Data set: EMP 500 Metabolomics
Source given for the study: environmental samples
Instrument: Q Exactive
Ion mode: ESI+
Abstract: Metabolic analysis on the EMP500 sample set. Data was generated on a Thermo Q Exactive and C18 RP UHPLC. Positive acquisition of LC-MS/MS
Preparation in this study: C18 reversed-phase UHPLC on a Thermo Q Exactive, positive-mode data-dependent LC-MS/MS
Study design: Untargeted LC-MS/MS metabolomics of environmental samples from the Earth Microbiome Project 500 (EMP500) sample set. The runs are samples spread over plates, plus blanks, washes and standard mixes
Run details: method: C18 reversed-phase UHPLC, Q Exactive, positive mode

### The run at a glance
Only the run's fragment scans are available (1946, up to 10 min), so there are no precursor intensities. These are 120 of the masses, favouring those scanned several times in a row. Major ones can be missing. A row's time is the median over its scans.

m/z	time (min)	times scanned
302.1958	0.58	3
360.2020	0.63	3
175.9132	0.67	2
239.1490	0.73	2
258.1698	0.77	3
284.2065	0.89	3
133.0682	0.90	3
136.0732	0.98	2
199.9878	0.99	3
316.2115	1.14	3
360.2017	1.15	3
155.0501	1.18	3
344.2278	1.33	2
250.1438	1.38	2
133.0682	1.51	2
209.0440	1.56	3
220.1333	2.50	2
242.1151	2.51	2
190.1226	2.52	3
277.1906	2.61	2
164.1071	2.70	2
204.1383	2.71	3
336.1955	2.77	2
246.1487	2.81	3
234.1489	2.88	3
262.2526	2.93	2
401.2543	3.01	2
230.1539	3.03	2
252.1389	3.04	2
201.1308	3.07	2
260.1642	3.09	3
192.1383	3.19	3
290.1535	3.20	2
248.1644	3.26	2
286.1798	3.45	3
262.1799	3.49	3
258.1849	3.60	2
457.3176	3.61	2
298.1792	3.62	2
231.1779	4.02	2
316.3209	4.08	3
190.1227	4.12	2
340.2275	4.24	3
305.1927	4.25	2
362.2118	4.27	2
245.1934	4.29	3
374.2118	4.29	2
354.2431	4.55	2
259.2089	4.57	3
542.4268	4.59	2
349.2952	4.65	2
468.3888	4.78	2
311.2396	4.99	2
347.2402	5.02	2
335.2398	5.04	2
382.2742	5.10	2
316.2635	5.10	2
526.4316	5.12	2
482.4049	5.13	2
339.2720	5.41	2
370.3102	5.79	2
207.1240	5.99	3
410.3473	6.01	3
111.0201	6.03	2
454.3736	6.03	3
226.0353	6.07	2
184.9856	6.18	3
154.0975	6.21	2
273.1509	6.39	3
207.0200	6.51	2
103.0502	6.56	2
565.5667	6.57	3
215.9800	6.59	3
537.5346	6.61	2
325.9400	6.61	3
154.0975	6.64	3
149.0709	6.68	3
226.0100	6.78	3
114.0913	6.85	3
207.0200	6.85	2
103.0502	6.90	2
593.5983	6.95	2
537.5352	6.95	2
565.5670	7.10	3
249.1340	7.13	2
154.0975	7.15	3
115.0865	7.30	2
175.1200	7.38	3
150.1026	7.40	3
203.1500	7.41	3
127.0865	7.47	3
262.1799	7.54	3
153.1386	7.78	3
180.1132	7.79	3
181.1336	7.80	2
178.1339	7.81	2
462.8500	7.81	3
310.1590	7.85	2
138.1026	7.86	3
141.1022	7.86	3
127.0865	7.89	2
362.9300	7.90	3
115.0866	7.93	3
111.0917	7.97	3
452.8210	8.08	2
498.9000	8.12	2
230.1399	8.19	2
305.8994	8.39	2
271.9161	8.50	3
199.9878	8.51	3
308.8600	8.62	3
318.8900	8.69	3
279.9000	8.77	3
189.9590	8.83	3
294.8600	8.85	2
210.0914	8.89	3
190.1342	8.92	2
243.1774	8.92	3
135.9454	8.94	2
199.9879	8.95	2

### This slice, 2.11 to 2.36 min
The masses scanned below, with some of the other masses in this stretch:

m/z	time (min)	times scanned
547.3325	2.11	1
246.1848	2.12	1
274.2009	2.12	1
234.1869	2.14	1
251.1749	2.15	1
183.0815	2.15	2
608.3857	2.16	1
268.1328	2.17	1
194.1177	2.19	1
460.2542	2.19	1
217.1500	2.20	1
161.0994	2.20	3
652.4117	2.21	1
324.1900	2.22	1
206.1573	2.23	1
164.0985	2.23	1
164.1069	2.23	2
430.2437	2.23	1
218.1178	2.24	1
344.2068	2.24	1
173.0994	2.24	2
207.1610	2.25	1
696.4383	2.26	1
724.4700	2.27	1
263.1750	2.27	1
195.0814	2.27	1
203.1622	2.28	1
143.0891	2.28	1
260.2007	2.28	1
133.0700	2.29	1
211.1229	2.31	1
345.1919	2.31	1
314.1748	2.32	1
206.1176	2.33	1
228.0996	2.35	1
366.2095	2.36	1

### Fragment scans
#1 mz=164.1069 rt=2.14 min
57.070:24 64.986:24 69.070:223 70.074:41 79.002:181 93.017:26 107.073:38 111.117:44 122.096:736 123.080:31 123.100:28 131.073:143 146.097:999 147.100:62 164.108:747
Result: The ion is C10H14NO+. Estimated probability 1.00.
Peaks:
- m/z 164.108 C10H14NO+ (precursor)
- m/z 146.097 C10H12N+
- m/z 131.073 C9H9N+•
- m/z 122.096 C8H12N+
- m/z 69.070 C5H9+

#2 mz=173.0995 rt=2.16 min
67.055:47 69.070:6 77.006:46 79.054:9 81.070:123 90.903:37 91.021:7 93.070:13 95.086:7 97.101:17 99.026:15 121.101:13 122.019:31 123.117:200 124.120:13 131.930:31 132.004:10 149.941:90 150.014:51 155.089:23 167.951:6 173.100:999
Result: Likely formula C9H16OS ([M+H]+, ion C9H17OS+). Estimated probability 0.89.
Peaks:
- m/z 173.100 C9H17OS+ (precursor)
- m/z 155.089 C9H15S+
- m/z 123.117 C9H15+
- m/z 121.101 C9H13+
- m/z 99.026 C5H7S+
- m/z 97.101 C7H13+
- m/z 93.070 C7H9+
- m/z 81.070 C6H9+
- m/z 79.054 C6H7+
- m/z 77.006 C2H5OS+
- m/z 67.055 C5H7+

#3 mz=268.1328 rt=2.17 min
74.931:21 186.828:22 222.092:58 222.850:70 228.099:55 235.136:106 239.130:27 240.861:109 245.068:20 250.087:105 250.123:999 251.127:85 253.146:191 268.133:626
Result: Best ion formula, uncertain: C17H18NO2+. This ion alone may not settle the call. Estimated probability 0.61.
Peaks:
- m/z 268.133 C17H18NO2+ (precursor)
- m/z 250.123 C17H16NO+
- m/z 222.092 C15H12NO+

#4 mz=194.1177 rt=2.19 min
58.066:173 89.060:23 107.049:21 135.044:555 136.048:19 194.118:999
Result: Likely formula C11H16NO2 ([M]+, ion C11H16NO2+). Estimated probability 0.88.
Structure candidates for C11H16NO2 [M]+, most likely first:
- 57% (4-carboxyphenyl)methyl-trimethylazanium, C[N+](C)(C)Cc1ccc(C(=O)O)cc1
- 6% (3-carboxyphenyl)methyl-trimethylazanium, C[N+](C)(C)Cc1cccc(C(=O)O)c1
- 37% other
Peaks:
- m/z 194.118 C11H16NO2+ (precursor)
- m/z 135.044 C8H7O2+
- m/z 58.066 C3H8N+

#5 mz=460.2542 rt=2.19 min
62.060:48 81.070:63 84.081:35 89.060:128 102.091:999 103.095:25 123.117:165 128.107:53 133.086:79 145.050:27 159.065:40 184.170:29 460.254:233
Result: Best ion formula, uncertain: C22H38NO9+. A better scan would help confirm this. Estimated probability 0.74.
Peaks:
- m/z 460.254 C22H38NO9+ (precursor)
- m/z 133.086 C6H13O3+
- m/z 128.107 C7H14NO+
- m/z 123.117 C9H15+
- m/z 102.091 C5H12NO+
- m/z 89.060 C4H9O2+
- m/z 81.070 C6H9+
- m/z 62.060 C2H8NO+

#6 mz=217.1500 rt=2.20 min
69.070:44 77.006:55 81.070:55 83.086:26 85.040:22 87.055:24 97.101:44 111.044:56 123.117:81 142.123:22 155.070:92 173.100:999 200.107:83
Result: Not annotated.

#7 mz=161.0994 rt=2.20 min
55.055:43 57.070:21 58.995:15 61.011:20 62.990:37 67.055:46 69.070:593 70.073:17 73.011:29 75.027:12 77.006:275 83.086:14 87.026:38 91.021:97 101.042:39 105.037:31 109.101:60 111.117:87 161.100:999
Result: The ion is C8H17OS+. Estimated probability 1.00.
Peaks:
- m/z 161.100 C8H17OS+ (precursor)
- m/z 111.117 C8H15+
- m/z 109.101 C8H13+
- m/z 105.037 C4H9OS+
- m/z 101.042 C5H9S+
- m/z 91.021 C3H7OS+
- m/z 87.026 C4H7S+
- m/z 77.006 C2H5OS+
- m/z 73.011 C3H5S+
- m/z 69.070 C5H9+
- m/z 67.055 C5H7+
- m/z 62.990 CH3OS+
- m/z 55.055 C4H7+

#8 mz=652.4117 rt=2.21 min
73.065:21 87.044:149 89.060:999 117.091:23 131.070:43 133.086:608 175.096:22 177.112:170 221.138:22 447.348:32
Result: Level 3: C28H58O15 | [M+NH4]+ | HO-PEG14-OH or isomer | OCCOCCOCCOCCOCCOCCOCCOCCOCCOCCOCCOCCOCCOCCO.
Peaks:
- m/z 221.138 C10H21O5+
- m/z 177.112 C8H17O4+
- m/z 175.096 C8H15O4+
- m/z 133.086 C6H13O3+
- m/z 131.070 C6H11O3+
- m/z 117.091 C6H13O2+
- m/z 89.060 C4H9O2+
- m/z 87.044 C4H7O2+
- m/z 73.065 C4H9O+

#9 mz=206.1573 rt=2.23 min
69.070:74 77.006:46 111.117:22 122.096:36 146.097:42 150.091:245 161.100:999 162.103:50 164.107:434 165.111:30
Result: Best ion formula, uncertain: C10H24NOS+. This ion alone may not settle the call. Estimated probability 0.85.
Peaks:
- m/z 161.100 C8H17OS+
- m/z 77.006 C2H5OS+
- m/z 69.070 C5H9+

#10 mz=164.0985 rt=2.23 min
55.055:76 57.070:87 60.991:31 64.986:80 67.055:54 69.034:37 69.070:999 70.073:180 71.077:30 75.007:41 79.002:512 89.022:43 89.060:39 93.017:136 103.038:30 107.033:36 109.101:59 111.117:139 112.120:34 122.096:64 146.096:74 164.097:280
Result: No confident match or formula.

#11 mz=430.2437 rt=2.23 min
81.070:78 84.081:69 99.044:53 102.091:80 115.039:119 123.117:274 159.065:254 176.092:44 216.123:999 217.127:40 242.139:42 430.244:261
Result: Likely COC(=O)CCC(=O)OCCN1C(C)(C)CC(OC(=O)CCC(=O)OC)CC1(C)C (C21H35NO8, [M+H]+). Estimated probability 0.78.
Structure candidates for C21H35NO8 [M+H]+, most likely first:
- 78% COC(=O)CCC(=O)OCCN1C(C)(C)CC(OC(=O)CCC(=O)OC)CC1(C)C
- 22% other
Peaks:
- m/z 430.244 C21H36NO8+ (precursor)
- m/z 242.139 C12H20NO4+
- m/z 216.123 C10H18NO4+
- m/z 176.092 C7H14NO4+
- m/z 159.065 C7H11O4+ (*CCOC(=O)CCC(=O)OC)
- m/z 123.117 C9H15+
- m/z 115.039 C5H7O3+ (*C(=O)CCC(=O)OC)
- m/z 102.091 C5H12NO+
- m/z 99.044 C5H7O2+
- m/z 84.081 C5H10N+ tetrahydropyridinium (piperidine type)
- m/z 81.070 C6H9+

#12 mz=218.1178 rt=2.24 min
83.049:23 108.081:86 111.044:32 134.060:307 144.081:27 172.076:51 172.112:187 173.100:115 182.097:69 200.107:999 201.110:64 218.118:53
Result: The ion is C13H16NO2+. Estimated probability 1.00.
Peaks:
- m/z 218.118 C13H16NO2+ (precursor)
- m/z 200.107 C13H14NO+
- m/z 182.097 C13H12N+
- m/z 172.112 C12H14N+
- m/z 172.076 C11H10NO+
- m/z 134.060 C8H8NO+
- m/z 108.081 C7H10N+

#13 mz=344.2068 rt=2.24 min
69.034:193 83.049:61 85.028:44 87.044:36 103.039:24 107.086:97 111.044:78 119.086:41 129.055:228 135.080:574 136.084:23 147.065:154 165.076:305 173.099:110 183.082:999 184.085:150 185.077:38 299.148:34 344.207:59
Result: Best ion formula, uncertain: C17H30NO6+. Estimated probability 0.64.
Peaks:
- m/z 344.207 C17H30NO6+ (precursor)
- m/z 183.082 C13H11O+
- m/z 165.076 C6H13O5+
- m/z 147.065 C6H11O4+
- m/z 135.080 C9H11O+
- m/z 129.055 C6H9O3+
- m/z 119.086 C9H11+
- m/z 111.044 C6H7O2+
- m/z 107.086 C8H11+
- m/z 85.028 C4H5O2+
- m/z 83.049 C5H7O+
- m/z 69.034 C4H5O+

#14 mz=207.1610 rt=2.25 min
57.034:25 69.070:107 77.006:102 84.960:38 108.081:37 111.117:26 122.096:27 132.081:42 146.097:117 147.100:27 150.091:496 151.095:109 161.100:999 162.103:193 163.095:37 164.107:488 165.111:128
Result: Fragments with one fitting formula: 150.091 C9H12NO+, 146.097 C10H12N+.

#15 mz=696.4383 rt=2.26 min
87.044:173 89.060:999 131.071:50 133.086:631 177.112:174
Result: Likely HO-PEG15-OH, OCCOCCOCCOCCOCCOCCOCCOCCOCCOCCOCCOCCOCCOCCOCCO (C30H62O16, [M+NH4]+). Estimated probability 0.89.
Structure candidates for C30H62O16 [M+NH4]+, most likely first:
- 89% HO-PEG15-OH, OCCOCCOCCOCCOCCOCCOCCOCCOCCOCCOCCOCCOCCOCCOCCO
- 11% other
Peaks:
- m/z 177.112 C8H17O4+ (*CCOCCOCCOCCO)
- m/z 133.086 C6H13O3+ (*CCOCCOCCO)
- m/z 131.071 C6H11O3+
- m/z 89.060 C4H9O2+ (*CCOCCO)
- m/z 87.044 C4H7O2+

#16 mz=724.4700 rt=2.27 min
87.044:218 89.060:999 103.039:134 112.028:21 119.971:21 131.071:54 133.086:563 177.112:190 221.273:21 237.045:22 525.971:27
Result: Best ion formula, uncertain: C32H70NO16+. Estimated probability 0.59.
Structure candidates for C32H66O16 [M+NH4]+, most likely first:
- 11% OCCOCCOCCOCCOCCOCCOCCOCCCCOCCOCCOCCOCCOCCOCCOCCO (in silico)
- 4% CCOCCOCCOCCOCCOCCOCCOCCOCCOCCOCCOCCOCCOCCOCCOCCO
- 85% other
Peaks:
- m/z 177.112 C8H17O4+
- m/z 133.086 C6H13O3+
- m/z 131.071 C6H11O3+
- m/z 103.039 C4H7O3+
- m/z 89.060 C4H9O2+
- m/z 87.044 C4H7O2+

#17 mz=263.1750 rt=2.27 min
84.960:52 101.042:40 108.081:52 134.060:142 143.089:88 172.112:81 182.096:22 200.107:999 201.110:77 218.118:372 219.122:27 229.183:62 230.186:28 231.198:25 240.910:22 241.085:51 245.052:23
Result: Best ion formula, uncertain: C15H23N2O2+. Estimated probability 0.63.
Peaks:
- m/z 218.118 C13H16NO2+
- m/z 200.107 C13H14NO+
- m/z 172.112 C12H14N+
- m/z 134.060 C8H8NO+
- m/z 108.081 C7H10N+

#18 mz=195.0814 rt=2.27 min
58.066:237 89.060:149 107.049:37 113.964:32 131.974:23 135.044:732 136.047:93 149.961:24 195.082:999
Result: Comes out with scan 2, and the two masses fit one molecule, C9H16OS, as [M+H]+ there and [M+Na]+ here. That would make the ion C9H16NaOS+.

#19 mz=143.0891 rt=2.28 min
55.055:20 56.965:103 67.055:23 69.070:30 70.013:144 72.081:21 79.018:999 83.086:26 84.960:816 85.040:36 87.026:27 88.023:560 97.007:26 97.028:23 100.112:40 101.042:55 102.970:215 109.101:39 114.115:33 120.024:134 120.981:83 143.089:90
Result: Best ion formula, uncertain: C8H15S+. This ion alone may not settle the call. Much of the strong signal is not assigned to this ion.

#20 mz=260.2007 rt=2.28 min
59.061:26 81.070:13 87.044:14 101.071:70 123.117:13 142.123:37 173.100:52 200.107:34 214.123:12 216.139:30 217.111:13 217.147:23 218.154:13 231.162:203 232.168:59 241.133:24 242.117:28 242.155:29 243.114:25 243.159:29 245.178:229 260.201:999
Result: Fragments with one fitting formula: 142.123 C8H16NO+, 123.117 C9H15+, 81.070 C6H9+, 59.061 C2H7N2+.

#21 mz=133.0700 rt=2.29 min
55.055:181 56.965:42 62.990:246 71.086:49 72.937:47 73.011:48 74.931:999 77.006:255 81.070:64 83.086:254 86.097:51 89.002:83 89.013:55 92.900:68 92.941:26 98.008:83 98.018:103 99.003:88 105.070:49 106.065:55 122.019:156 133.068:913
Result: Likely formula C6H12OS ([M+H]+, ion C6H13OS+).

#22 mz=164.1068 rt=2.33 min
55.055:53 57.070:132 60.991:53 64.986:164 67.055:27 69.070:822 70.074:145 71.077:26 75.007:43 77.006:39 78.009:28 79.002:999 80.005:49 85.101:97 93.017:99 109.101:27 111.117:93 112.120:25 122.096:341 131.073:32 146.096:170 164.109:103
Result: Likely formula C10H13NO ([M+H]+, ion C10H14NO+). Estimated probability 0.78.
Peaks:
- m/z 164.109 C10H14NO+ (precursor)
- m/z 146.096 C10H12N+
- m/z 122.096 C8H12N+
- m/z 69.070 C5H9+
- m/z 57.070 C4H9+
- m/z 55.055 C4H7+

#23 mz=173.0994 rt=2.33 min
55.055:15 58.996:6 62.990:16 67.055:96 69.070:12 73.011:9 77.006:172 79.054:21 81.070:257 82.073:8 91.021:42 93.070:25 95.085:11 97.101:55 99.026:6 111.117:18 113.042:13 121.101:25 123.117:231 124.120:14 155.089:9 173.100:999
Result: The ion is C9H17OS+. Estimated probability 0.99.
Peaks:
- m/z 173.100 C9H17OS+ (precursor)
- m/z 123.117 C9H15+
- m/z 121.101 C9H13+
- m/z 113.042 C6H9S+
- m/z 111.117 C8H15+
- m/z 97.101 C7H13+
- m/z 95.085 C7H11+
- m/z 93.070 C7H9+
- m/z 91.021 C3H7OS+
- m/z 81.070 C6H9+
- m/z 79.054 C6H7+
- m/z 77.006 C2H5OS+
- m/z 69.070 C5H9+
- m/z 67.055 C5H7+
- m/z 62.990 CH3OS+
- m/z 55.055 C4H7+

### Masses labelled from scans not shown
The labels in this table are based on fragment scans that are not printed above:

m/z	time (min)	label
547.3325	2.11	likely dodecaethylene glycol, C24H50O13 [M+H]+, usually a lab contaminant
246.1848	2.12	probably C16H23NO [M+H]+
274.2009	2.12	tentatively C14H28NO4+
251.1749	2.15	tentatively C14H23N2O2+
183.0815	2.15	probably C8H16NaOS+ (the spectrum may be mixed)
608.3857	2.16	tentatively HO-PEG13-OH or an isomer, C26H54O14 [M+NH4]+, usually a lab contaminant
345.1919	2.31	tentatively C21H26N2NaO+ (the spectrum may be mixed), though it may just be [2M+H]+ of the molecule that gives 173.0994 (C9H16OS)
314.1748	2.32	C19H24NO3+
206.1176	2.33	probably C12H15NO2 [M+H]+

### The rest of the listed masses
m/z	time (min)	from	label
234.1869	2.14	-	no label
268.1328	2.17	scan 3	tentatively C17H18NO2+
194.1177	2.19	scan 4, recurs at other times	probably C11H16NO2 [M]+ (perhaps background, or a peak's tail)
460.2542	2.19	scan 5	tentatively C22H38NO9+
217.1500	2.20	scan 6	no label
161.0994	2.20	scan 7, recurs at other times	C8H17OS+ (perhaps background, or a peak's tail)
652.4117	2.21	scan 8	tentatively HO-PEG14-OH or an isomer, C28H58O15 [M+NH4]+, usually a lab contaminant
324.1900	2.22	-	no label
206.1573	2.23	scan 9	tentatively C10H24NOS+
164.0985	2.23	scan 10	no label
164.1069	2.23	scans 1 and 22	probably C10H13NO [M+H]+
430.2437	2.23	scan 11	likely COC(=O)CCC(=O)OCCN1C(C)(C)CC(OC(=O)CCC(=O)OC)CC1(C)C, C21H35NO8 [M+H]+, usually a lab contaminant
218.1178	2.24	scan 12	C13H16NO2+
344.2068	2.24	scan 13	tentatively C17H30NO6+
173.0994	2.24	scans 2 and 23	probably C9H16OS [M+H]+
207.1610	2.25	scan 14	no label
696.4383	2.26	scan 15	likely HO-PEG15-OH, C30H62O16 [M+NH4]+, usually a lab contaminant
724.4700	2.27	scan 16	tentatively C32H70NO16+
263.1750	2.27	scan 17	tentatively C15H23N2O2+
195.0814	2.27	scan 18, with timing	probably [M+Na]+ of the molecule that gives 173.0994 (C9H16OS)
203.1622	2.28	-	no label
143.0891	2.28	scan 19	tentatively C8H15S+ (the spectrum may be mixed)
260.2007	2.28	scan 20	no label
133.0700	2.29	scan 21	probably C6H12OS [M+H]+
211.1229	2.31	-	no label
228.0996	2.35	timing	probably [M+Na]+ of the molecule that gives 206.1176 (C12H15NO2)
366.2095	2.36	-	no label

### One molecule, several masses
- At 2.24 min, 2 masses probably come from one molecule, C9H16OS: 173.0994 [M+H]+ and 195.0814 [M+Na]+.
- At 2.33 min, 2 masses probably come from one molecule, C12H15NO2: 206.1176 [M+H]+ and 228.0996 [M+Na]+.